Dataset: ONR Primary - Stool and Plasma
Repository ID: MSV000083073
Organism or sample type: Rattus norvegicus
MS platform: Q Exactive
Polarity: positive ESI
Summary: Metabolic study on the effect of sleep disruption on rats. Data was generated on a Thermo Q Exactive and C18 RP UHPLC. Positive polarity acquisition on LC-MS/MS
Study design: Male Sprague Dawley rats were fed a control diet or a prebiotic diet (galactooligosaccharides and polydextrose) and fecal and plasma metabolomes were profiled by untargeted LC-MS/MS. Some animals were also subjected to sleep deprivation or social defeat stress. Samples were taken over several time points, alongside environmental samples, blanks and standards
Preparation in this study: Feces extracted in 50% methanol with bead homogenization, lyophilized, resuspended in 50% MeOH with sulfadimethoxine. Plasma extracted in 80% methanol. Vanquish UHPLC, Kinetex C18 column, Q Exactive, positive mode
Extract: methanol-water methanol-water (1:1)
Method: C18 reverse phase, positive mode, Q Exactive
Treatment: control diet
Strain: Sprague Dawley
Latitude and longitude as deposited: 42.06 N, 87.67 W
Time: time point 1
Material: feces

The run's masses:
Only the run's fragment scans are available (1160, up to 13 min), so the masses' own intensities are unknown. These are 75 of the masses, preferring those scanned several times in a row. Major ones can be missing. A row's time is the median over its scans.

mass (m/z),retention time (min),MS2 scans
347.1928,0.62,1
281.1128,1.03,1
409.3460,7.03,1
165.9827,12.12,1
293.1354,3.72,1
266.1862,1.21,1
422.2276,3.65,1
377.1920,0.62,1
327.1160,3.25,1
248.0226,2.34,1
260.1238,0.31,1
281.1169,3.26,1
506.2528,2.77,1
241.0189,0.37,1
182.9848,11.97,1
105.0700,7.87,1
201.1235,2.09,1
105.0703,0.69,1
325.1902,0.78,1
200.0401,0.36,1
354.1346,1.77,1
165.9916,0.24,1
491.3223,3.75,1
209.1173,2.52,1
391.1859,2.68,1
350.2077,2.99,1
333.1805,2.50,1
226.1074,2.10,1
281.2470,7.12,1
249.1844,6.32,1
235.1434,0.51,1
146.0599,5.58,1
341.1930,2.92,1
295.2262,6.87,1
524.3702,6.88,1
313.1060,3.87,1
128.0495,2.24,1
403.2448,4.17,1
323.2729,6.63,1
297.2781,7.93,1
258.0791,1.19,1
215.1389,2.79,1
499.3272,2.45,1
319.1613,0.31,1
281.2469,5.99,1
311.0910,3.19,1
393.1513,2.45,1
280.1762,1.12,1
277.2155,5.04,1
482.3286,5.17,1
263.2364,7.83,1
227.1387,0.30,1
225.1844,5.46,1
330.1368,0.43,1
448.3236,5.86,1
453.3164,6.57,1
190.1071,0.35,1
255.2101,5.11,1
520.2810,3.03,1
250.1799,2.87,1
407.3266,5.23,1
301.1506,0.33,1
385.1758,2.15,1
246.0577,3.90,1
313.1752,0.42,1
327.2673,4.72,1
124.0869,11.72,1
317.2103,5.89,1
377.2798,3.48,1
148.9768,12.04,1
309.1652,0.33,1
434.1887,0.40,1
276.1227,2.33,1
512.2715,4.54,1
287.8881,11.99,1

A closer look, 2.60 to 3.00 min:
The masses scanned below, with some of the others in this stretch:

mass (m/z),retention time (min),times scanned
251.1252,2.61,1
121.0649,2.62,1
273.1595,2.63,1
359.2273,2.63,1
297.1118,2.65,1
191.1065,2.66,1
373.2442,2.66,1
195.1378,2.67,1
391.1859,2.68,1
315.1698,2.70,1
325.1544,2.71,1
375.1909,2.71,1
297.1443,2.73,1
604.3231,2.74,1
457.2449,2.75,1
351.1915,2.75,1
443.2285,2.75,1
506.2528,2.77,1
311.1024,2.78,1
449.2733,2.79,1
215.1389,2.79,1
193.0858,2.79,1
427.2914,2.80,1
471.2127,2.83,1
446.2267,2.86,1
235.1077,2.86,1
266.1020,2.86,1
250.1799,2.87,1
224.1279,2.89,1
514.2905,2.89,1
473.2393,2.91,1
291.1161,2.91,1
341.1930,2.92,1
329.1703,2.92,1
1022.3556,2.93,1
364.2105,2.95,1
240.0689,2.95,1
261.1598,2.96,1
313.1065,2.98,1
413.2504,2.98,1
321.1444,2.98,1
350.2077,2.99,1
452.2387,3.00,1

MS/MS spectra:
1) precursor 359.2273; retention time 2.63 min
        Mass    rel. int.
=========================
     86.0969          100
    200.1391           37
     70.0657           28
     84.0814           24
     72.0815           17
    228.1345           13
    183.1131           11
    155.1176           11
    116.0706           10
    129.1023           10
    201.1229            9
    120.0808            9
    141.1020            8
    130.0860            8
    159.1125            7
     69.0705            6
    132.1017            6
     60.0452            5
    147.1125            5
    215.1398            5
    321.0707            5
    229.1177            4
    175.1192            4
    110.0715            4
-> Ion C16H31N4O5+, likely [M+H]+ of C16H30N4O5; structure open.
Fragment ions:
229.1177: C10H17N2O4+
228.1345: C10H18N3O3+
215.1398: C10H19N2O3+
201.1229: C9H17N2O3+
200.1391: C9H18N3O2+
183.1131: C9H15N2O2+
175.1192: C6H15N4O2+
159.1125: C7H15N2O2+
155.1176: C8H15N2O+
147.1125: C6H15N2O2+
141.1020: C7H13N2O+
132.1017: C6H14NO2+
130.0860: C6H12NO2+
129.1023: C6H13N2O+
120.0808: C8H10N+
116.0706: C5H10NO2+
110.0715: C5H8N3+
86.0969: C5H12N+
84.0814: C5H10N+
72.0815: C4H10N+
70.0657: C4H8N+
69.0705: C5H9+
60.0452: C2H6NO+

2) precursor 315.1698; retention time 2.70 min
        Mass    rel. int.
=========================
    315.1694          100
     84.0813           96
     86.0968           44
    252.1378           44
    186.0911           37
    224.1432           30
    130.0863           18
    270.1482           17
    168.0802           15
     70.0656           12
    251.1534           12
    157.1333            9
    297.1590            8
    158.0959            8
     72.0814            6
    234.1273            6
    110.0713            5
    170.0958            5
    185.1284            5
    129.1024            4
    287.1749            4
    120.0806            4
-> The ion is C18H23N2O3+.
Fragment ions:
315.1694: C18H23N2O3+ precursor
297.1590: C18H21N2O2+ loss of H2O
287.1749: C17H23N2O2+ loss of CO
270.1482: C17H20NO2+ loss of CH3NO
252.1378: C17H18NO+ loss of CH5NO2
234.1273: C17H16N+
224.1432: C16H18N+ loss of C2H5NO3
186.0911: C12H12NO+
185.1284: C9H17N2O2+
170.0958: C12H12N+
168.0802: C12H10N+
158.0959: C11H12N+
157.1333: C8H17N2O+
130.0863: C6H12NO2+
129.1024: C6H13N2O+
120.0806: C8H10N+
86.0968: C5H12N+
84.0813: C5H10N+
72.0814: C4H10N+
70.0656: C4H8N+

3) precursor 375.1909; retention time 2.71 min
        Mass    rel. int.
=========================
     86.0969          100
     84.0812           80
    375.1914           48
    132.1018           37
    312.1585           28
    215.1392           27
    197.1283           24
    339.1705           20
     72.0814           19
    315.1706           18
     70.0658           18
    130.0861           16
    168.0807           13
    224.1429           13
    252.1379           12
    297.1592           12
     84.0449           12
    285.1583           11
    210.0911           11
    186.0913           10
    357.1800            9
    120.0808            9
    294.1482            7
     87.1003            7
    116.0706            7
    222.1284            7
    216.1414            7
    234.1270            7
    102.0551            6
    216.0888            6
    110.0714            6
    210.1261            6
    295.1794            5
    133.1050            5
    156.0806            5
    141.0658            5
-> Ion C20H27N2O5+, likely [M+H]+ of C20H26N2O5; structure open.
Fragment ions:
375.1914: C20H27N2O5+ precursor
357.1800: C20H25N2O4+ loss of H2O
339.1705: C20H23N2O3+ loss of 2 H2O
315.1706: C18H23N2O3+ loss of C2H4O2
312.1585: C19H22NO3+ loss of CH5NO2
297.1592: C18H21N2O2+ loss of C2H6O3
294.1482: C19H20NO2+
285.1583: C14H23NO5+•
252.1379: C17H18NO+
234.1270: C17H16N+
224.1429: C16H18N+
222.1284: C16H16N+
215.1392: C10H19N2O3+
210.0911: C14H12NO+
197.1283: C10H17N2O2+
186.0913: C12H12NO+
168.0807: C12H10N+
156.0806: C11H10N+
141.0658: C6H9N2O2+
132.1018: C6H14NO2+
130.0861: C6H12NO2+
120.0808: C8H10N+
116.0706: C5H10NO2+
102.0551: C4H8NO2+
86.0969: C5H12N+
84.0812: C5H10N+
84.0449: C4H6NO+
72.0814: C4H10N+
70.0658: C4H8N+

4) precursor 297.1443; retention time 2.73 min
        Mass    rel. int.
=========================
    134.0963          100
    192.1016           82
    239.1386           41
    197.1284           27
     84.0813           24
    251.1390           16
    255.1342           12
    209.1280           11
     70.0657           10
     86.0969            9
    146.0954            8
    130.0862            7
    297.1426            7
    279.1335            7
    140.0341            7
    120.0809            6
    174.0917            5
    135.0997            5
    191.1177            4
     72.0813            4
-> Ion C14H21N2O5+, likely [M+H]+ of C14H20N2O5; structure open. Likely class: Carboxylic acids and derivatives.
Structure candidates for C14H20N2O5 [M+H]+, most likely first:
CC(=O)NC(CCCCn1cccc1C(=O)CO)C(=O)O (in silico), p=0.11
CC(=O)NC(CCCCn1c(C=O)ccc1CO)C(=O)O (in silico), p=0.03
not listed, p=0.86
Fragment ions:
297.1426: C14H21N2O5+ precursor
279.1335: C14H19N2O4+ loss of H2O
255.1342: C12H19N2O4+ loss of C2H2O
251.1390: C13H19N2O3+ loss of CH2O2
239.1386: C12H19N2O3+ loss of C2H2O2
209.1280: C11H17N2O2+ loss of C3H4O3
197.1284: C10H17N2O2+
192.1016: C11H14NO2+
191.1177: C11H15N2O+
174.0917: C11H12NO+
140.0341: C6H6NO3+
134.0963: C9H12N+
130.0862: C6H12NO2+
120.0809: C8H10N+
86.0969: C5H12N+
84.0813: C5H10N+
72.0813: C4H10N+
70.0657: C4H8N+

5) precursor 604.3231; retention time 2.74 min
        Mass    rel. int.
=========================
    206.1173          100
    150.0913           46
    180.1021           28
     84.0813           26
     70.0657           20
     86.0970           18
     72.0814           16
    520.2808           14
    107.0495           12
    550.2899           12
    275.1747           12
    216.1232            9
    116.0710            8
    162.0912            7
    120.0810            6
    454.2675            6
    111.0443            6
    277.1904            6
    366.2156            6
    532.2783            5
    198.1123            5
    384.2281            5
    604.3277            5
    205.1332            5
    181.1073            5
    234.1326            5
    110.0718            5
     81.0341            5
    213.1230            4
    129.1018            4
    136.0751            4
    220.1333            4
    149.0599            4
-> Ion formula probably C31H46N3O9+.
Structure candidates for C31H45N3O9 [M+H]+, most likely first:
O=C(CCc1ccc(O)cc1)NCCCN(CCCCNCC(=O)C(O)C(O)C(O)CO)C(=O)CCc1ccc(O)cc1 (in silico), p=0.14
not listed, p=0.86
Fragment ions:
604.3277: C31H46N3O9+ precursor
550.2899: C31H40N3O6+ loss of 3 H2O
520.2808: C30H38N3O5+
384.2281: C22H30N3O3+
277.1904: C16H25N2O2+
275.1747: C16H23N2O2+
220.1333: C13H18NO2+
216.1232: C10H18NO4+
213.1230: C10H17N2O3+
206.1173: C12H16NO2+
205.1332: C12H17N2O+
198.1123: C10H16NO3+
180.1021: C10H14NO2+
162.0912: C10H12NO+
150.0913: C9H12NO+
149.0599: C9H9O2+
136.0751: C8H10NO+
129.1018: C6H13N2O+
120.0810: C8H10N+
116.0710: C5H10NO2+
111.0443: C6H7O2+
110.0718: C5H8N3+
107.0495: C7H7O+
86.0970: C5H12N+
84.0813: C5H10N+
81.0341: C5H5O+
72.0814: C4H10N+
70.0657: C4H8N+

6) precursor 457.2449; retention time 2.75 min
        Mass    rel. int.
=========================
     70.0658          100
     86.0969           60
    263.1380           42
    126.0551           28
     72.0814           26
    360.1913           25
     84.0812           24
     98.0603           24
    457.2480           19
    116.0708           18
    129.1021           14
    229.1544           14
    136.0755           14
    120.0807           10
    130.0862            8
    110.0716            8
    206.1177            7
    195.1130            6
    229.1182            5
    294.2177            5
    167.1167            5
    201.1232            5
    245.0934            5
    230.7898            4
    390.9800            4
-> Ion C24H33N4O5+, likely [M+H]+ of C24H32N4O5; structure open. Likely class: Polypeptides.
Structure candidates for C24H32N4O5 [M+H]+, most likely first:
O=C(O)C(Cc1ccccc1)NC(=O)C1CCCN1C(=O)C1CCCN1C(=O)C1CCCN1 (in silico), p=0.22
not listed, p=0.78
Fragment ions:
457.2480: C24H33N4O5+ precursor
360.1913: C19H26N3O4+ loss of C5H7NO
294.2177: C16H28N3O2+
229.1544: C11H21N2O3+
229.1182: C10H17N2O4+
206.1177: C12H16NO2+
201.1232: C9H17N2O3+
195.1130: C10H15N2O2+
136.0755: C8H10NO+
130.0862: C6H12NO2+
129.1021: C6H13N2O+
126.0551: C6H8NO2+
120.0807: C8H10N+
116.0708: C5H10NO2+
110.0716: C5H8N3+
98.0603: C5H8NO+
86.0969: C5H12N+
84.0812: C5H10N+
72.0814: C4H10N+
70.0658: C4H8N+

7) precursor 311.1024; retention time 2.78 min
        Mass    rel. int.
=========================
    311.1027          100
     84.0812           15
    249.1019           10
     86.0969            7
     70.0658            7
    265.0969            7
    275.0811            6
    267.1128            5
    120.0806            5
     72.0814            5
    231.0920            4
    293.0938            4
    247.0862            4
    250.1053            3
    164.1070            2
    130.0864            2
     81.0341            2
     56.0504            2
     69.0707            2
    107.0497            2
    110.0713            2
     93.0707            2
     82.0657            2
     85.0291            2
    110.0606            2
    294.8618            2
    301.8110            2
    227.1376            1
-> C17H15N2O4+ fits the precursor's mass; [M+H]+ of C17H14N2O4. Structure not assigned.
Fragment ions:
311.1027: C17H15N2O4+ precursor
275.0811: C17H11N2O2+ loss of 2 H2O
267.1128: C16H15N2O2+ loss of CO2
265.0969: C16H13N2O2+ loss of CH2O2
249.1019: C16H13N2O+ loss of CH2O3
247.0862: C16H11N2O+ loss of CH2O2 + H2O
231.0920: C16H11N2+ loss of CH4O4
120.0806: C8H10N+
110.0606: C6H8NO+
107.0497: C7H7O+
93.0707: C7H9+
85.0291: C4H5O2+
82.0657: C5H8N+
81.0341: C5H5O+
70.0658: C4H8N+
69.0707: C5H9+
56.0504: C3H6N+

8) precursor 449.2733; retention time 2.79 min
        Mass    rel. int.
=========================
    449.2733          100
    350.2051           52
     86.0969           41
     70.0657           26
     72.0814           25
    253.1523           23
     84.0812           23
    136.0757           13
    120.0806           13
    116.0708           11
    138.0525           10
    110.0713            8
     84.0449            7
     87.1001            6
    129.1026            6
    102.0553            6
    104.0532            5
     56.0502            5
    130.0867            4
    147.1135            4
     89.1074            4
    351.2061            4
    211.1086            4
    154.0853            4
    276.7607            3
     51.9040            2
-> Ion C21H38N4NaO5+, likely [M+Na]+ of C21H38N4O5; structure open. Likely class: Polypeptides.
Fragment ions:
449.2733: C21H38N4NaO5+ precursor
350.2051: C16H29N3NaO4+ loss of C5H9NO
253.1523: C11H22N2NaO3+
147.1135: C6H15N2O2+
138.0525: C5H9NNaO2+
136.0757: C8H10NO+
130.0867: C6H12NO2+
129.1026: C6H13N2O+
120.0806: C8H10N+
116.0708: C5H10NO2+
110.0713: C5H8N3+
102.0553: C4H8NO2+
89.1074: C4H13N2+
86.0969: C5H12N+
84.0812: C5H10N+
84.0449: C4H6NO+
72.0814: C4H10N+
70.0657: C4H8N+
56.0502: C3H6N+

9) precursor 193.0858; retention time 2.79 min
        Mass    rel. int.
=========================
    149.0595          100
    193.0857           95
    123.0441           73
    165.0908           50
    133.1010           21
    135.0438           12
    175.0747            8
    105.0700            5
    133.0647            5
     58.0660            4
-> The ion is C11H13O3+.
Fragment ions:
193.0857: C11H13O3+ precursor
175.0747: C11H11O2+ loss of H2O
165.0908: C10H13O2+ loss of CO
149.0595: C9H9O2+ loss of C2H4O
135.0438: C8H7O2+ loss of C3H6O
133.0647: C9H9O+ loss of C2H4O2
123.0441: C7H7O2+ loss of C4H6O
105.0700: C8H9+ loss of C3H4O3

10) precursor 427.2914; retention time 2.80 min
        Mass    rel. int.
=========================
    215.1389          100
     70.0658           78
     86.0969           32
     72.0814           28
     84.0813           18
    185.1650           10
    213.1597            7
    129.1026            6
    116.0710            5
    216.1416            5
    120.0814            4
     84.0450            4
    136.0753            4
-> Elutes with scan 8, and together they fit one molecule, C21H38N4O5, as [M+Na]+ there and [M+H]+ here. So this ion is probably C21H39N4O5+.
Structure candidates for C21H38N4O5 [M+H]+, most likely first:
CC(C)CC(NC(=O)C(N)C(C)C)C(=O)N1CCCC1C(=O)NC(C(=O)O)C(C)C, p=0.15
CCC(C)C(NC(=O)C(N)C(C)C)C(=O)N1CCCC1C(=O)NC(C(=O)O)C(C)C (in silico), p=0.07
not listed, p=0.78
Fragment ions:
215.1389: C10H19N2O3+
213.1597: C11H21N2O2+
185.1650: C10H21N2O+
136.0753: C8H10NO+
129.1026: C6H13N2O+
120.0814: C8H10N+
116.0710: C5H10NO2+
86.0969: C5H12N+
84.0813: C5H10N+
84.0450: C4H6NO+
72.0814: C4H10N+
70.0658: C4H8N+

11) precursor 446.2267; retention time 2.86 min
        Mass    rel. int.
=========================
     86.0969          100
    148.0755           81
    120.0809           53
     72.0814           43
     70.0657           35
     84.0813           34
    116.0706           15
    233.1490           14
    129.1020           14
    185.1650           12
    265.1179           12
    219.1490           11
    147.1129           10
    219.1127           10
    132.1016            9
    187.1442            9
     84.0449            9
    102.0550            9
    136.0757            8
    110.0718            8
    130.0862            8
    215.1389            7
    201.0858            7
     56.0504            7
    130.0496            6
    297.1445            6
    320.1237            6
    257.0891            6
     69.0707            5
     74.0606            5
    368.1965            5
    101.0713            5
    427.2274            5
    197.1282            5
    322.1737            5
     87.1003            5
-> Fragments with one fitting formula: 147.1129 C6H15N2O2+, 136.0757 C8H10NO+, 130.0862 C6H12NO2+, 130.0496 C5H8NO3+, 129.1020 C6H13N2O+, 120.0809 C8H10N+, 116.0706 C5H10NO2+, 102.0550 C4H8NO2+, 101.0713 C4H9N2O+, 86.0969 C5H12N+, 84.0813 C5H10N+, 84.0449 C4H6NO+, 74.0606 C3H8NO+, 72.0814 C4H10N+, 70.0657 C4H8N+. Often a marker: 120.0809 (phenylalanine immonium), 86.0969 (leucine or isoleucine immonium), 84.0813 (lysine or pipecolate immonium); isomers are possible. No confident formula. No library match.

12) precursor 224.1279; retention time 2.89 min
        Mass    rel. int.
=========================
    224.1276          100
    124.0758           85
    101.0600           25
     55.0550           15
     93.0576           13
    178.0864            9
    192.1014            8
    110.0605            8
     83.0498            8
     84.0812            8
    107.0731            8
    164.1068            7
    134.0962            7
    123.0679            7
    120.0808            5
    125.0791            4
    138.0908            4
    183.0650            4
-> The ion is C12H18NO3+.
Fragment ions:
224.1276: C12H18NO3+ precursor
192.1014: C11H14NO2+ loss of CH4O
178.0864: C10H12NO2+ loss of C2H6O
164.1068: C10H14NO+ loss of C2H4O2
138.0908: C8H12NO+ loss of C4H6O2
134.0962: C9H12N+ loss of C3H6O3
124.0758: C7H10NO+
120.0808: C8H10N+
110.0605: C6H8NO+
101.0600: C5H9O2+
93.0576: C6H7N+•
84.0812: C5H10N+
83.0498: C5H7O+
55.0550: C4H7+

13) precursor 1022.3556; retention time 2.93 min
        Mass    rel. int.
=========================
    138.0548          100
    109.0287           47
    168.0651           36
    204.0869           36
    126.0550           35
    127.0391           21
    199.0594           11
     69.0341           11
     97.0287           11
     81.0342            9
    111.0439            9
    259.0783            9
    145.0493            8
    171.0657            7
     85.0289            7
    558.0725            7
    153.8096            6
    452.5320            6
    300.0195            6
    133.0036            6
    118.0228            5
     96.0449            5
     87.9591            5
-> The ion is C40H64NO29+. Likely class: Organooxygen compounds.
Fragment ions:
300.0195: C7H10NO12+
204.0869: C8H14NO5+
199.0594: C9H11O5+
171.0657: C8H11O4+
168.0651: C8H10NO3+
145.0493: C6H9O4+
127.0391: C6H7O3+
111.0439: C6H7O2+
109.0287: C6H5O2+
97.0287: C5H5O2+
85.0289: C4H5O2+
81.0342: C5H5O+
69.0341: C4H5O+

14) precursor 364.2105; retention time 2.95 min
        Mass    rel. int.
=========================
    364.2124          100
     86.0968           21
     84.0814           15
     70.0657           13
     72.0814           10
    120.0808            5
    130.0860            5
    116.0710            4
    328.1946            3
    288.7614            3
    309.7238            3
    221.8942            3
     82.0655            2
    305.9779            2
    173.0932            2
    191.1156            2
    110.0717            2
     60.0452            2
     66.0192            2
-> Fragments with one fitting formula: 120.0808 C8H10N+, 116.0710 C5H10NO2+, 86.0968 C5H12N+, 84.0814 C5H10N+, 82.0655 C5H8N+, 72.0814 C4H10N+, 70.0657 C4H8N+. Often a marker: 120.0808 (phenylalanine immonium), 86.0968 (leucine or isoleucine immonium), 84.0814 (lysine or pipecolate immonium); isomers are possible. Ranked ion formulas (unconfirmed): C20H30NO5+ 0.55. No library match.

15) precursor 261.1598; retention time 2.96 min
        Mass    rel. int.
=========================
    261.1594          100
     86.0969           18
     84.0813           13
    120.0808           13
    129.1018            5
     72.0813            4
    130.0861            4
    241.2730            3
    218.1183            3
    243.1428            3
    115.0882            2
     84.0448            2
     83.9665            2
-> Ion formula probably C15H21N2O2+. Likely class: Carboxylic acids and derivatives.
Fragment ions:
261.1594: C15H21N2O2+ precursor
218.1183: C13H16NO2+ loss of C2H5N
130.0861: C6H12NO2+
129.1018: C6H13N2O+
120.0808: C8H10N+
86.0969: C5H12N+
84.0813: C5H10N+
84.0448: C4H6NO+
72.0813: C4H10N+

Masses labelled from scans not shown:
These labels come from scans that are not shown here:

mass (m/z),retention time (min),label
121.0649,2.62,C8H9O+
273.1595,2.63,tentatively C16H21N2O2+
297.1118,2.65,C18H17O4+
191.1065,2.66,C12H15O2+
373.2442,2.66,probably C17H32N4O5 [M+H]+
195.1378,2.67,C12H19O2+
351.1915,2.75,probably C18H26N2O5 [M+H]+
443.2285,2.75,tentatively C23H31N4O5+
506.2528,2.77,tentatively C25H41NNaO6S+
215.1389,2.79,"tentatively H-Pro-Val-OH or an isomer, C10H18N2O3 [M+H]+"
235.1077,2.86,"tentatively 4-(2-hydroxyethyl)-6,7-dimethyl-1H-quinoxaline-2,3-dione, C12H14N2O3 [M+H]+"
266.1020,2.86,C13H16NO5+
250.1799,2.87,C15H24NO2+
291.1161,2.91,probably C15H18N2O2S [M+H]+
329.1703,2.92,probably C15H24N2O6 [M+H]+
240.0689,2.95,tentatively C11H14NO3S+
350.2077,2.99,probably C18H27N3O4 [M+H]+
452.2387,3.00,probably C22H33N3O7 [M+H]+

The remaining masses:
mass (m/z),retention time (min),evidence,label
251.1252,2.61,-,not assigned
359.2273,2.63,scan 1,probably C16H30N4O5 [M+H]+
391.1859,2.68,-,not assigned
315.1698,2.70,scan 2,C18H23N2O3+
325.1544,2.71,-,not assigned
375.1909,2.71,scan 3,probably C20H26N2O5 [M+H]+
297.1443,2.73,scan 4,probably C14H20N2O5 [M+H]+
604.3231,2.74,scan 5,tentatively C31H46N3O9+
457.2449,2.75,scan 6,probably C24H32N4O5 [M+H]+
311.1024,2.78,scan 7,probably C17H14N2O4 [M+H]+
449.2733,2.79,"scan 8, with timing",probably [M+Na]+ of the molecule that gives 427.2914 (C21H38N4O5)
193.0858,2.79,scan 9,C11H13O3+
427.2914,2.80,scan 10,probably C21H38N4O5 [M+H]+
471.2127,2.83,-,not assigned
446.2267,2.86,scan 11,not assigned
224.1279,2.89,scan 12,C12H18NO3+
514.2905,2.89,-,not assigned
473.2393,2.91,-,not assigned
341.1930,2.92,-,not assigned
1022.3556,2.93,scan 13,C40H64NO29+
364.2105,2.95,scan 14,not assigned
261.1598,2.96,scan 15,tentatively C15H21N2O2+
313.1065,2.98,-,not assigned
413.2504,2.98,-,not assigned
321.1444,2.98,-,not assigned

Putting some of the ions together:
- At 2.80 min, 2 masses probably come from one molecule, C21H38N4O5: 427.2914 [M+H]+ and 449.2733 [M+Na]+.